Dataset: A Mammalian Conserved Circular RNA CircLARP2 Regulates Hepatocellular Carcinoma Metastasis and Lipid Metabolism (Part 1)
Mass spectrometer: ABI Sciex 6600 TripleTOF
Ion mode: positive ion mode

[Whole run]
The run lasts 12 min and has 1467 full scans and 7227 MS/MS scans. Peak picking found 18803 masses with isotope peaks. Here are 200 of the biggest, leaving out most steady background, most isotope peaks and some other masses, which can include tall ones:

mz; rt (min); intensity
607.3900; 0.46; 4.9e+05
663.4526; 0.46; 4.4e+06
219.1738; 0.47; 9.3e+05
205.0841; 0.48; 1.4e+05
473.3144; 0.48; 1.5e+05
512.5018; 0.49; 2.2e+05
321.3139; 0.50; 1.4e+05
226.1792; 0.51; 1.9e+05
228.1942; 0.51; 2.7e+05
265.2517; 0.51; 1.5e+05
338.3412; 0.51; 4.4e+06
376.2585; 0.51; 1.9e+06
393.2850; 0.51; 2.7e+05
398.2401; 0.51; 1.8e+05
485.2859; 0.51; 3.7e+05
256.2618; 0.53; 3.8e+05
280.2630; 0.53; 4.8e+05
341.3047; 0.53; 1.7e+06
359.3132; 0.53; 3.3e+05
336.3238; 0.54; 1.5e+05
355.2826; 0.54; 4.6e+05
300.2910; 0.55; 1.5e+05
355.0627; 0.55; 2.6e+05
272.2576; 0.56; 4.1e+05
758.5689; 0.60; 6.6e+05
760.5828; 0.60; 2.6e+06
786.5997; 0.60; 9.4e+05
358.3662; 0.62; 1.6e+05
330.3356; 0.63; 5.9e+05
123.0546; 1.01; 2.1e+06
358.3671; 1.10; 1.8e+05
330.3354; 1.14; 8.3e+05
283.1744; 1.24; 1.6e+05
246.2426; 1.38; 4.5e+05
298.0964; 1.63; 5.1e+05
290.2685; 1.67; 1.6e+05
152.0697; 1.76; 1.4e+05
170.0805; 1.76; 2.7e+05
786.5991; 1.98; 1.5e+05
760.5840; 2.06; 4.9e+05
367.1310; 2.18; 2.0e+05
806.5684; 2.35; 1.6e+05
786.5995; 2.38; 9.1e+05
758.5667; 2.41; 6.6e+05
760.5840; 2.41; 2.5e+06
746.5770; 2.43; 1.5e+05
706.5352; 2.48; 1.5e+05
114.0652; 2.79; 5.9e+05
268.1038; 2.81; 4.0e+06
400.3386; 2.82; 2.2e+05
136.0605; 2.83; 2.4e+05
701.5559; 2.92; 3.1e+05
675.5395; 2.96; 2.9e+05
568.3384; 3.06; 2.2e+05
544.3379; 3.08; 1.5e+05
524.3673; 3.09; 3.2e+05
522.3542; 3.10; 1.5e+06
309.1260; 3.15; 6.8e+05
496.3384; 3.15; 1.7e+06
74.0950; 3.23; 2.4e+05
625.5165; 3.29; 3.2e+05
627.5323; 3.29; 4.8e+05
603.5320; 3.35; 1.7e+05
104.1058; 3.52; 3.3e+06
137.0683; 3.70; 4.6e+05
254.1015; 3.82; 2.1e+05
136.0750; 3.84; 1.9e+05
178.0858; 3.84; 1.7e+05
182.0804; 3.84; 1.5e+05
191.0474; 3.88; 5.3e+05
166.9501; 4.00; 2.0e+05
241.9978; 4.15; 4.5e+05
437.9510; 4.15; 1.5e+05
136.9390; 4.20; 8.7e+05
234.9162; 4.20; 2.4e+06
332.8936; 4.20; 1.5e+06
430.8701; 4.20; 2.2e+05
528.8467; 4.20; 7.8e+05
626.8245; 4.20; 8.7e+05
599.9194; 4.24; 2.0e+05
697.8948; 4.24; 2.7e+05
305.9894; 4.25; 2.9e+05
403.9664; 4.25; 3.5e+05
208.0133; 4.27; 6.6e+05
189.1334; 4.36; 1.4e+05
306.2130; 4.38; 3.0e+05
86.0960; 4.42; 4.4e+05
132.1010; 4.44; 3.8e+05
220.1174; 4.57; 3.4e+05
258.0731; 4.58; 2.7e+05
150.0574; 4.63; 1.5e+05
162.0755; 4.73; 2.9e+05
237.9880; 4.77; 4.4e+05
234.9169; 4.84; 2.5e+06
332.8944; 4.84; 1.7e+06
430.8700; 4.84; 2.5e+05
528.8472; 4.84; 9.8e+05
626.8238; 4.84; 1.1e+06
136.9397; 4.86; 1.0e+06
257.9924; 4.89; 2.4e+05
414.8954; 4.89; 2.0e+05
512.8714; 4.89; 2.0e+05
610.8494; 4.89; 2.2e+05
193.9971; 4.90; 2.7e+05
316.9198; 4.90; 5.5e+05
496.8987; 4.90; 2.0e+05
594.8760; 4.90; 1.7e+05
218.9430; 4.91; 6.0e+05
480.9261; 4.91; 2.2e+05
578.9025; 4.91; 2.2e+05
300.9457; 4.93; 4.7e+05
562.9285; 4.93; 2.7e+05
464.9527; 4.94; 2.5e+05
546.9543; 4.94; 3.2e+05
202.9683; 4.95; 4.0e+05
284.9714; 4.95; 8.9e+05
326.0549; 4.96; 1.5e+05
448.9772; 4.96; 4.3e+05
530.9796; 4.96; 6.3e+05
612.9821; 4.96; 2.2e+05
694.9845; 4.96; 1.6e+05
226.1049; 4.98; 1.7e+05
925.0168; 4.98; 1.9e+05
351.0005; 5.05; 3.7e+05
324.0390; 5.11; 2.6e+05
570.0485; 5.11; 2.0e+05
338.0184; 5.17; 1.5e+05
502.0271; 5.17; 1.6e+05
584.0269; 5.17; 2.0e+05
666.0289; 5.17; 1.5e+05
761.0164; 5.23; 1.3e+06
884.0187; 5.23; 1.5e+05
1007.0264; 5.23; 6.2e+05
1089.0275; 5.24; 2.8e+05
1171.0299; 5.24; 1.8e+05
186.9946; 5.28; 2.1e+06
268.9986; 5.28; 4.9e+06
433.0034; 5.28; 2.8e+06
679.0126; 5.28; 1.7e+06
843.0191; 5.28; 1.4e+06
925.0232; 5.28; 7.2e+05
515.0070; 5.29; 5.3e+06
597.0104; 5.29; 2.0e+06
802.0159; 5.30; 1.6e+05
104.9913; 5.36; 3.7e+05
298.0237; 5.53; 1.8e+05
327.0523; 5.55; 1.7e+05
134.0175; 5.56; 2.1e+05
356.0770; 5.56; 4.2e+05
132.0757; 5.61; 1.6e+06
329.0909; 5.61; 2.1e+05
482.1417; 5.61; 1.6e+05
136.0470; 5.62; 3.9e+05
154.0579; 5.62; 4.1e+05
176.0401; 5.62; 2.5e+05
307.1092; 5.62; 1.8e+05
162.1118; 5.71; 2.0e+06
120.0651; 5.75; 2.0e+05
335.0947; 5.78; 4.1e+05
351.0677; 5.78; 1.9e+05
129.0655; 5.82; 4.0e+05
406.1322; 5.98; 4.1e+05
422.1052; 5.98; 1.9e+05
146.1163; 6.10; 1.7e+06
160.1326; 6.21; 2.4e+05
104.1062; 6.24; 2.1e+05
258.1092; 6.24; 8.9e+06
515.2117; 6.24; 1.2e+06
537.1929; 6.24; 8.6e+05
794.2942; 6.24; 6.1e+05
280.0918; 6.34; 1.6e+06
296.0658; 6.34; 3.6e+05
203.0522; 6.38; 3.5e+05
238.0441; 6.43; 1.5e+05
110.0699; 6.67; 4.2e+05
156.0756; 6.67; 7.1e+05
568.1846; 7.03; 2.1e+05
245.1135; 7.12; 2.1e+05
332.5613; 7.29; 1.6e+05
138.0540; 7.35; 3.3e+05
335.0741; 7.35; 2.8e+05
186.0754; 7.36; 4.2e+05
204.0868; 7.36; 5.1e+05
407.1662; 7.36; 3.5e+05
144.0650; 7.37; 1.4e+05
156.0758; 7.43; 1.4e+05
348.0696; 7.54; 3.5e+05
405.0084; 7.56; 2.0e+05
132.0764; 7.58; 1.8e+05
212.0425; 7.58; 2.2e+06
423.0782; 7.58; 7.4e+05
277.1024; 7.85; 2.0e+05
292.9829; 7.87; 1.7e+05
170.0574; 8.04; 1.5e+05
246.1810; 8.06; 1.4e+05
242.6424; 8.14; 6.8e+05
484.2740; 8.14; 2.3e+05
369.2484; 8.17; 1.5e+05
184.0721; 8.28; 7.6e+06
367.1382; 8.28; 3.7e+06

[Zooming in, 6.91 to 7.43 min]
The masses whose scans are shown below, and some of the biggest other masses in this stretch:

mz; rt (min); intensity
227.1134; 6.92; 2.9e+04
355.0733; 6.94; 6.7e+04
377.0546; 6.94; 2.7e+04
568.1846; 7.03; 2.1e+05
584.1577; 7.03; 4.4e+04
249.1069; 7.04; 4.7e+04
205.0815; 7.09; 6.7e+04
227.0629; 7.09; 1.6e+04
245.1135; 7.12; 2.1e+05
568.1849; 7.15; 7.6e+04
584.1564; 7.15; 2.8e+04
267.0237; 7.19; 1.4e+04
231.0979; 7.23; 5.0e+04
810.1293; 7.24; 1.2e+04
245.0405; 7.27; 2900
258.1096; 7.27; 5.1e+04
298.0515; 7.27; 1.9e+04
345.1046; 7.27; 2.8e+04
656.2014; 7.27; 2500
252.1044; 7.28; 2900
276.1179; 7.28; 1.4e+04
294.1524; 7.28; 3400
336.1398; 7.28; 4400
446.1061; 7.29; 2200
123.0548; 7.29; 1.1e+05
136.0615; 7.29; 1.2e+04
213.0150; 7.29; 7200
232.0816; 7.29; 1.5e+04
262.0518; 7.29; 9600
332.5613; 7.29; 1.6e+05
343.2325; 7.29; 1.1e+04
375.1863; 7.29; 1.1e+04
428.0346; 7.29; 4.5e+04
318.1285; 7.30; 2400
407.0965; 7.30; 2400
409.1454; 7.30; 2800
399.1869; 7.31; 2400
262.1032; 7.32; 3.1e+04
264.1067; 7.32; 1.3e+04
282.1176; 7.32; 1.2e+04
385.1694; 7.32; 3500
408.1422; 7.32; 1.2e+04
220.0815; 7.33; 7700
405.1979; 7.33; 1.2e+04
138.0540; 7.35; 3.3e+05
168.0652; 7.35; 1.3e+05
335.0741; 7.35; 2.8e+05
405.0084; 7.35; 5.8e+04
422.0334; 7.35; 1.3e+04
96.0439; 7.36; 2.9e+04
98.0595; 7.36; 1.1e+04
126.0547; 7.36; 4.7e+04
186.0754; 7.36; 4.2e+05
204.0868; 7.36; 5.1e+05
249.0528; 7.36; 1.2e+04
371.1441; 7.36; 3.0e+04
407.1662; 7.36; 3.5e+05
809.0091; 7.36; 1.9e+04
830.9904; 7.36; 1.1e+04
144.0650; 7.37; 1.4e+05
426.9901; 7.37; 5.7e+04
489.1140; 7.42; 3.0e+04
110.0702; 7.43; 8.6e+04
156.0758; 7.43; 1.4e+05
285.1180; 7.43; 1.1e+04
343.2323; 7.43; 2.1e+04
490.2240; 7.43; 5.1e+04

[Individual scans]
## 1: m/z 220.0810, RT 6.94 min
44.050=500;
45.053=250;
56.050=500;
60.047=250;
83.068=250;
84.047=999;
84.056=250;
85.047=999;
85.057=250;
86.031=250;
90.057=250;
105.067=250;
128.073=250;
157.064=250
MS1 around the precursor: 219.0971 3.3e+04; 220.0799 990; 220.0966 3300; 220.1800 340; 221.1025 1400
Mass differences fit C6H8O6 to 44.050. Small ions: 56.050 C3H6N+, 44.050 C2H6N+. The spectrum may be mixed.

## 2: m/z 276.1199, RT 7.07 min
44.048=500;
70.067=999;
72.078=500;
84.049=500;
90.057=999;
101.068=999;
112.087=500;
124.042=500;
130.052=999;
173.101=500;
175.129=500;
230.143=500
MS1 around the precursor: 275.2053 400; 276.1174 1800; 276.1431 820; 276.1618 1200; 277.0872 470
Composition C10H18N3O6+; not identified further. A better scan would help confirm this. Much of the strong signal is not assigned to this ion. The spectrum may be mixed.

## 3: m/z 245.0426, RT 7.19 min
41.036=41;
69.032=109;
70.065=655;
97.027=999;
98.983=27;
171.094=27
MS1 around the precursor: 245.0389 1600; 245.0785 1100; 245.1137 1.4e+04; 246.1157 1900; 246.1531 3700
Small ions: 70.065 C4H8N+. Often a marker: 70.065 (proline immonium); isomers are possible. Formula candidates: C8H10ClN4O3+, score 0.32.

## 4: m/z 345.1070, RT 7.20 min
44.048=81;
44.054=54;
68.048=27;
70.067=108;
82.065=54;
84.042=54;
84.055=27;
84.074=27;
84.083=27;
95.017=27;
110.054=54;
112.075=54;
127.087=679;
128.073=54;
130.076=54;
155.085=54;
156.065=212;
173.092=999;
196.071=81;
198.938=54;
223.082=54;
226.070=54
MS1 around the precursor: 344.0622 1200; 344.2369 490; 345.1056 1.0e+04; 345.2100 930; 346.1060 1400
Ion C10H22N2O9P+, likely [M+H]+ of C10H21N2O9P; structure open.
Possible structures for C10H21N2O9P [M+H]+ (probability):
NC(CCC(=O)NCCOP(=O)(O)OCC(O)CO)C(=O)O (in silico) 20%
something else 80%
Assigned peaks:
82.065 = C5H8N+
112.075 = C6H10NO+
127.087 = C6H11N2O+
156.065 = C7H10NO3+
173.092 = C7H13N2O3+

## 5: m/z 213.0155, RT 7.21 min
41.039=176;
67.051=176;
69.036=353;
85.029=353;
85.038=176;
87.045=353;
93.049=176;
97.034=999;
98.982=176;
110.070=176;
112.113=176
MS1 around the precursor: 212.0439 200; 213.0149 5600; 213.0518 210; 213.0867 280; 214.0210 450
Composition C5H10O7P+; not identified further. Much of the strong signal is not assigned to this ion.

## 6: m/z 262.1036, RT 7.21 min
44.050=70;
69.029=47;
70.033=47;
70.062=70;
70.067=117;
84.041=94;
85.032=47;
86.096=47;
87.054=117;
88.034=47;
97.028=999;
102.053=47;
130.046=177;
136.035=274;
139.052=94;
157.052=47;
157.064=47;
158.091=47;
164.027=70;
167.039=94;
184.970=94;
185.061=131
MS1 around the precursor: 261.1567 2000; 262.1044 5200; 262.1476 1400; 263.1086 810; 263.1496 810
Ion C9H16N3O6+, likely [M+H]+ of C9H15N3O6; structure open. A better scan would help confirm this.
Possible structures for C9H15N3O6 [M+H]+ (probability):
NC(CCC(=O)NCC(=O)NCC(=O)O)C(=O)O 17%
something else 83%
Assigned peaks:
44.050 = C2H6N+
86.096 = C5H12N+
87.054 = C3H7N2O+
97.028 = C5H5O2+

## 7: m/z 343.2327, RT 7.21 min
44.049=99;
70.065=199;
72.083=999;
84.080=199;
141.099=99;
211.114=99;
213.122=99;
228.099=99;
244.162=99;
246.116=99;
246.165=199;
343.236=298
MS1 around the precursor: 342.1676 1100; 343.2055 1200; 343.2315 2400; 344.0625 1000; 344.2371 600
Small ions: 84.080 C5H10N+, 70.065 C4H8N+, 44.049 C2H6N+. Often a marker: 84.080 (lysine or pipecolate immonium), 70.065 (proline immonium); isomers are possible.

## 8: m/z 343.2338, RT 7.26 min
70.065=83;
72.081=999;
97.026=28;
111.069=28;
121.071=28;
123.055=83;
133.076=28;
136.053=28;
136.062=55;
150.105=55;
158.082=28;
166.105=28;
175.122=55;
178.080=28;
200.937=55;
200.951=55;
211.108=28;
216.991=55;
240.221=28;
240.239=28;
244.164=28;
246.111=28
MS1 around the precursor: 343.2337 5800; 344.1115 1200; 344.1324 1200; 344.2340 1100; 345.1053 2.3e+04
Small ions: 72.081 C4H10N+, 70.065 C4H8N+. Formula candidates: C16H31N4O4+, score 0.24.

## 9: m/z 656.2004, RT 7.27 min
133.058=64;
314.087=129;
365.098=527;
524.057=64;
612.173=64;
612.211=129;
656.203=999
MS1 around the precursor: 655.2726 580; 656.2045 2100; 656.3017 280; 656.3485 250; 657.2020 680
Composition C23H39NNaO19+; not identified further.

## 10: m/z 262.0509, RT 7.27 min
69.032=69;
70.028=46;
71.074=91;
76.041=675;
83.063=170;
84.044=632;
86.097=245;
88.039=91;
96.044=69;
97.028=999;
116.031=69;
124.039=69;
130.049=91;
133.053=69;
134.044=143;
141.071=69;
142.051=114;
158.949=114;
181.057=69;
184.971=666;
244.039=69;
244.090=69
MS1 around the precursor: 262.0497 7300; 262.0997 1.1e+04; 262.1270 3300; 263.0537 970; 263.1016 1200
Small ions: 130.049 C5H8NO3+, 88.039 C3H6NO2+, 84.044 C4H6NO+. Often a marker: 84.044 (glutamate or glutamine fragment); isomers are possible. The spectrum may be mixed.

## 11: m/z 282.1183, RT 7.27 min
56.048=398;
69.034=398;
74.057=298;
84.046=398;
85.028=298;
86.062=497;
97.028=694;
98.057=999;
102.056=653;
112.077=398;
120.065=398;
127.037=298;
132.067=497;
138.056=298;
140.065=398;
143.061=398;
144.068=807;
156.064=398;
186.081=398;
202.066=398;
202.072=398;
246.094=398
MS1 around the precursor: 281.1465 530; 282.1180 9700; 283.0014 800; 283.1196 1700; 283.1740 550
Best ion formula, uncertain: C10H20NO8+.

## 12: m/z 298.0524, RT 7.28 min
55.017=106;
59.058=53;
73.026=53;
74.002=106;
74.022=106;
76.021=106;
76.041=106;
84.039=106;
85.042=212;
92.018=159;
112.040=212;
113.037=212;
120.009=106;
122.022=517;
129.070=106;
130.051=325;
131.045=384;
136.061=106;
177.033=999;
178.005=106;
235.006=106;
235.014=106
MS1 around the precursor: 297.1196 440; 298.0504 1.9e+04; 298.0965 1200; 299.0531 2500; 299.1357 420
Likely Cystinylglycine, NC(CSSCC(N)C(=O)NCC(=O)O)C(=O)O or a close isomer (C8H15N3O5S2, [M+H]+). Class: Carboxylic acids and derivatives.
Assigned peaks:
55.017 = C3H3O+
76.021 = C2H6NS+
112.040 = C5H6NO2+
130.051 = C5H8NO3+
131.045 = C4H7N2O3+
136.061 = C4H10NO4+
177.033 = C5H9N2O3S+

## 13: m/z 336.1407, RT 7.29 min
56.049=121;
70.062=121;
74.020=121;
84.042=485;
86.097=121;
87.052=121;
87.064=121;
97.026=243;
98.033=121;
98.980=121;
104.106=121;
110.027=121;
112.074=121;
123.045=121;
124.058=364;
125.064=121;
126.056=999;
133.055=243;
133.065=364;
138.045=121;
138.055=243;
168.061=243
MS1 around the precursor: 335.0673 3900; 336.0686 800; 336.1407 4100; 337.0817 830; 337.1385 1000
Best ion formula, uncertain: C12H22N3O8+.

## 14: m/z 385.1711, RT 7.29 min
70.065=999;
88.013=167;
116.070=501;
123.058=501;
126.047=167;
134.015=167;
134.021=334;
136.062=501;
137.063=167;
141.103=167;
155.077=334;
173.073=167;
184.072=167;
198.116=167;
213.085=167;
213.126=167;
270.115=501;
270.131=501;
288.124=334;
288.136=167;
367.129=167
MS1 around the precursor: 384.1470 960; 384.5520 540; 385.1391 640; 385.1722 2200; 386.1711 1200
Small ions: 141.103 C7H13N2O+, 116.070 C5H10NO2+, 70.065 C4H8N+. Often a marker: 70.065 (proline immonium); isomers are possible.

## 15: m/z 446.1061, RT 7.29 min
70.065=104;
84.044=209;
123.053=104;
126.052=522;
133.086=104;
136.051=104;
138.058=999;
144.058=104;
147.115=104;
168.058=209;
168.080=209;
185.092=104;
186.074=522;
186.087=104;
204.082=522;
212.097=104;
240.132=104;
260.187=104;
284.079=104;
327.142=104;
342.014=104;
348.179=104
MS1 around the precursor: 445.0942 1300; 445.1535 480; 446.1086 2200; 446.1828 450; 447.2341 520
Small ions: 84.044 C4H6NO+, 70.065 C4H8N+. Often a marker: 84.044 (glutamate or glutamine fragment); isomers are possible.

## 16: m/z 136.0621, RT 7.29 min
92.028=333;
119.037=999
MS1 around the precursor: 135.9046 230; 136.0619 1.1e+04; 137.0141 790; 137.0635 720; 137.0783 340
Comes out with scan 12, which has this ion among its fragments, so it may be a piece formed before the scan. Going by this scan only: Composition C5H6N5+; not identified further. A better scan would help confirm this.

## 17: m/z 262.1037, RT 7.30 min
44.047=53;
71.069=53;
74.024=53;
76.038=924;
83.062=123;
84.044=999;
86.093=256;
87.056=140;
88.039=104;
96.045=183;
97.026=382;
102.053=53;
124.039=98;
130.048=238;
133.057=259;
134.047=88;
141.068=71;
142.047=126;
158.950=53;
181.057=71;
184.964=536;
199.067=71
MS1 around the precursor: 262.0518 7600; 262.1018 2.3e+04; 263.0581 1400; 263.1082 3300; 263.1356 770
Ion C9H16N3O6+, likely [M+H]+ of C9H15N3O6; structure open. Class: Carboxylic acids and derivatives.
Possible structures for C9H15N3O6 [M+H]+ (probability):
NC(CCC(=O)NCC(=O)NCC(=O)O)C(=O)O 19%
something else 81%
Assigned peaks:
74.024 = C2H4NO2+
76.038 = C2H6NO2+
84.044 = C4H6NO+
87.056 = C3H7N2O+
88.039 = C3H6NO2+
96.045 = C5H6NO+
124.039 = C6H6NO2+

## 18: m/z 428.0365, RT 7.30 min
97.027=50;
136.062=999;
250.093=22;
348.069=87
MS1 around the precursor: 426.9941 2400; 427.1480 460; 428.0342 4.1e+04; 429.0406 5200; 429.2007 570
Likely Adenosine 5'-diphosphate, Nc1ncnc2c1ncn2C1OC(COP(=O)(O)OP(=O)(O)O)C(O)C1O or a close isomer (C10H15N5O10P2, [M+H]+).
Possible structures for C10H15N5O10P2 [M+H]+ (probability):
Adenosine 5'-diphosphate, Nc1ncnc2c1ncn2C1OC(COP(=O)(O)OP(=O)(O)O)C(O)C1O 35%
Adenosine 3',5'-diphosphate, Nc1ncnc2c1ncn2C1OC(COP(=O)(O)O)C(OP(=O)(O)O)C1O 5%
something else 60%
Assigned peaks:
348.069 = C10H15N5O7P+ loss of HPO3

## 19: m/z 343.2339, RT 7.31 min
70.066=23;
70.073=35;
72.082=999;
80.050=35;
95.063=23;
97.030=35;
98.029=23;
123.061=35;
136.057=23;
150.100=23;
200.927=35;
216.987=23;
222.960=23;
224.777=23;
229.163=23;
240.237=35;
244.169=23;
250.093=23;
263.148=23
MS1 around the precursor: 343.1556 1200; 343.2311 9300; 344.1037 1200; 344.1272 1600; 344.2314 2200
Best ion formula, uncertain: C16H31N4O4+. This spectrum alone may not be enough to confirm it.

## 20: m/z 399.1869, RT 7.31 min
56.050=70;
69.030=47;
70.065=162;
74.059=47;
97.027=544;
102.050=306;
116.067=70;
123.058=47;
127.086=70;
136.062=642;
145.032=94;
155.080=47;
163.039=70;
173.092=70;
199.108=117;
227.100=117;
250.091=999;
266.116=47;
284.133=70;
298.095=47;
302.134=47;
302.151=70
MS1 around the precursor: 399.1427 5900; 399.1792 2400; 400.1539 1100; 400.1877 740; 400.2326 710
Small ions: 70.065 C4H8N+, 56.050 C3H6N+. Often a marker: 70.065 (proline immonium); isomers are possible.

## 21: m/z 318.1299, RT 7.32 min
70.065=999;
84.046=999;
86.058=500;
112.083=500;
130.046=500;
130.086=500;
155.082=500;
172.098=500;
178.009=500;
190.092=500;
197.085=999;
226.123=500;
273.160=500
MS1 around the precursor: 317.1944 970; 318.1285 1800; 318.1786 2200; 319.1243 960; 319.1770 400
Best ion formula, uncertain: C12H20N3O7+. Another ion of the same compound would help confirm this. The spectrum may be mixed.

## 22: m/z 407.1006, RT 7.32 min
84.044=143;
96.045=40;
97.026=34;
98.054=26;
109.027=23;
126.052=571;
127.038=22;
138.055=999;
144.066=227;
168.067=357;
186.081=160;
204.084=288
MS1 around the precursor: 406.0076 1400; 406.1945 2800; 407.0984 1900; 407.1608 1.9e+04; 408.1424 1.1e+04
Small ions: 144.066 C6H10NO3+, 84.044 C4H6NO+. The spectrum may be mixed.

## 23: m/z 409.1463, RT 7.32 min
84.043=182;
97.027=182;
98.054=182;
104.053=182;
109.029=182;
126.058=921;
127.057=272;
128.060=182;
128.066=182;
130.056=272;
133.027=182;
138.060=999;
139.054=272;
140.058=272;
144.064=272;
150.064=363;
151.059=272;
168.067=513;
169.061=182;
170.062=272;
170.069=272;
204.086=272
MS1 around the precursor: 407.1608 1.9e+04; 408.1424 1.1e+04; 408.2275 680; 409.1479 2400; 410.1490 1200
Ion C15H26N3O8S+, likely [M+H]+ of C15H25N3O8S; structure open. Class: Carboxylic acids and derivatives. The selected precursor is its M+1 isotope peak.

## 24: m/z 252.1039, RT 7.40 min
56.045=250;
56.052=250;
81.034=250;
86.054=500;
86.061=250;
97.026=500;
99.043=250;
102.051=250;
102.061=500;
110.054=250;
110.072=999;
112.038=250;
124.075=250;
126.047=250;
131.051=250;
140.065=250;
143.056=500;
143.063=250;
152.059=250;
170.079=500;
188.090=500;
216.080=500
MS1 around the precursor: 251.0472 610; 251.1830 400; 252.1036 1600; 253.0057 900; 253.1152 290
Small ions: 86.061 C4H8NO+, 81.034 C5H5O+.

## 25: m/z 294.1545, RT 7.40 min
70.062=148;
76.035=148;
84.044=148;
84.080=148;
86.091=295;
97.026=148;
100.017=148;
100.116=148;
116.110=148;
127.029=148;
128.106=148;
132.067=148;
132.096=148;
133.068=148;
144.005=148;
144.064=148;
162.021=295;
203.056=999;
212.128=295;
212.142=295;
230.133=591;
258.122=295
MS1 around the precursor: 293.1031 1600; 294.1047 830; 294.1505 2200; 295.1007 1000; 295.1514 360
Best ion formula, uncertain: C12H24NO7+. This spectrum alone may not be enough to confirm it. Much of the strong signal is not assigned to this ion.

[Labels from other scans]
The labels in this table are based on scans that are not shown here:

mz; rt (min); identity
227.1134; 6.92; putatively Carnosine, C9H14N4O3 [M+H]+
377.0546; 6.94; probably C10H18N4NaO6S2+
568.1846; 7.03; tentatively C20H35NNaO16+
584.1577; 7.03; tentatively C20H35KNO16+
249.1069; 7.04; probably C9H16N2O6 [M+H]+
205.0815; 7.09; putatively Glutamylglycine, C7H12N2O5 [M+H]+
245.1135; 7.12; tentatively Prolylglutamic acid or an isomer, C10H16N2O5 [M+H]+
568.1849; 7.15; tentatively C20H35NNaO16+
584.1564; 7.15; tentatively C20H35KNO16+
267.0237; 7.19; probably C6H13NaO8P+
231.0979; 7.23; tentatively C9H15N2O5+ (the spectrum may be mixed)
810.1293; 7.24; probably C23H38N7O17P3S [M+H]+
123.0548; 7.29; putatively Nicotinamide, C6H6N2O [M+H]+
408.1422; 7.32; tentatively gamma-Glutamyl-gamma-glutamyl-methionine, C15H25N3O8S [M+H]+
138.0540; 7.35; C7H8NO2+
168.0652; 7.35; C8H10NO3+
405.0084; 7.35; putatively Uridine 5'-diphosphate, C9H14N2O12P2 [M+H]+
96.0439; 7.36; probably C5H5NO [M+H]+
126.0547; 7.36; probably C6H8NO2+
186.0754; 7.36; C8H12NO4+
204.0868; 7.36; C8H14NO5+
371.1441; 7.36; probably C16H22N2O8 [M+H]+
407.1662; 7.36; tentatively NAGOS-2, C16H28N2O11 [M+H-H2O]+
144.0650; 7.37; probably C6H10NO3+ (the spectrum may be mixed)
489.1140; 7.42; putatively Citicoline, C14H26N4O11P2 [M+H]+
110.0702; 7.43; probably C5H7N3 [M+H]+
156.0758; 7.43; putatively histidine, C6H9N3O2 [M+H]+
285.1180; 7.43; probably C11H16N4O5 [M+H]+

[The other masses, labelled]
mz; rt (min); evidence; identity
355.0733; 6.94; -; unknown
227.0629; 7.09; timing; probably [M+Na]+ of the molecule that gives 205.0815 (putatively Glutamylglycine)
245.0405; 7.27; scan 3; unknown
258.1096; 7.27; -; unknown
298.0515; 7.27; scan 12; likely Cystinylglycine or an isomer, C8H15N3O5S2 [M+H]+
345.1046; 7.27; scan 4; probably C10H21N2O9P [M+H]+
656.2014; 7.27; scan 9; probably C23H39NNaO19+
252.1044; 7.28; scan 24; unknown
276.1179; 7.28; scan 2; probably C10H18N3O6+ (the spectrum may be mixed)
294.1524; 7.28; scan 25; tentatively C12H24NO7+ (the spectrum may be mixed)
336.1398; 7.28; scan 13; tentatively C12H22N3O8+
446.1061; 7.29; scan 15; unknown
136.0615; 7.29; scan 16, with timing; C5H6N5+, probably an in-source fragment of the molecule that gives 298.0515 (likely Cystinylglycine or an isomer)
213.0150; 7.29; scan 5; probably C5H10O7P+ (the spectrum may be mixed)
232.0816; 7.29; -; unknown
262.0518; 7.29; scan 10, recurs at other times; unknown (perhaps background, or a peak's tail)
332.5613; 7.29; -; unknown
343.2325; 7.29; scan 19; tentatively C16H31N4O4+
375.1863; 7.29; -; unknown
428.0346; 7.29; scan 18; likely Adenosine 5'-diphosphate or an isomer, C10H15N5O10P2 [M+H]+
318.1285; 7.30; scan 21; tentatively C12H20N3O7+ (the spectrum may be mixed)
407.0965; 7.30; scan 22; unknown
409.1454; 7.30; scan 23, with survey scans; probably an isotope peak of 408.1422
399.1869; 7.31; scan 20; unknown
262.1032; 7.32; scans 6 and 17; probably C9H15N3O6 [M+H]+
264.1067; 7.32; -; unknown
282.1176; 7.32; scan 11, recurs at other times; tentatively C10H20NO8+ (perhaps background, or a peak's tail)
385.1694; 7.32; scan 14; unknown
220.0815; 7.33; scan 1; unknown
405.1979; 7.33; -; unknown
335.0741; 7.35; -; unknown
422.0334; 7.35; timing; probably [M+NH4]+ of the molecule that gives 405.0084 (putatively Uridine 5'-diphosphate)
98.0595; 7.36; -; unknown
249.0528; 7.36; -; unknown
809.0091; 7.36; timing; probably [2M+H]+ of the molecule that gives 405.0084 (putatively Uridine 5'-diphosphate)
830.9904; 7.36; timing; probably [2M+Na]+ of the molecule that gives 405.0084 (putatively Uridine 5'-diphosphate)
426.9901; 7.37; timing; probably [M+Na]+ of the molecule that gives 405.0084 (putatively Uridine 5'-diphosphate)
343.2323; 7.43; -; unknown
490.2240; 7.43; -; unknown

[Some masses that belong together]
- At 7.09 min, 2 masses probably come from one molecule, putatively Glutamylglycine (C7H12N2O5): 205.0815 [M+H]+ and 227.0629 [M+Na]+.
- At 7.27 min, 2 masses probably come from one molecule, likely Cystinylglycine or an isomer (C8H15N3O5S2): 298.0515 [M+H]+ and 136.0615 fragment.
- At 7.35 min, 5 masses probably come from one molecule, putatively Uridine 5'-diphosphate (C9H14N2O12P2): 405.0084 [M+H]+, 426.9901 [M+Na]+, 422.0334 [M+NH4]+, 809.0091 [2M+H]+ and 830.9904 [2M+Na]+.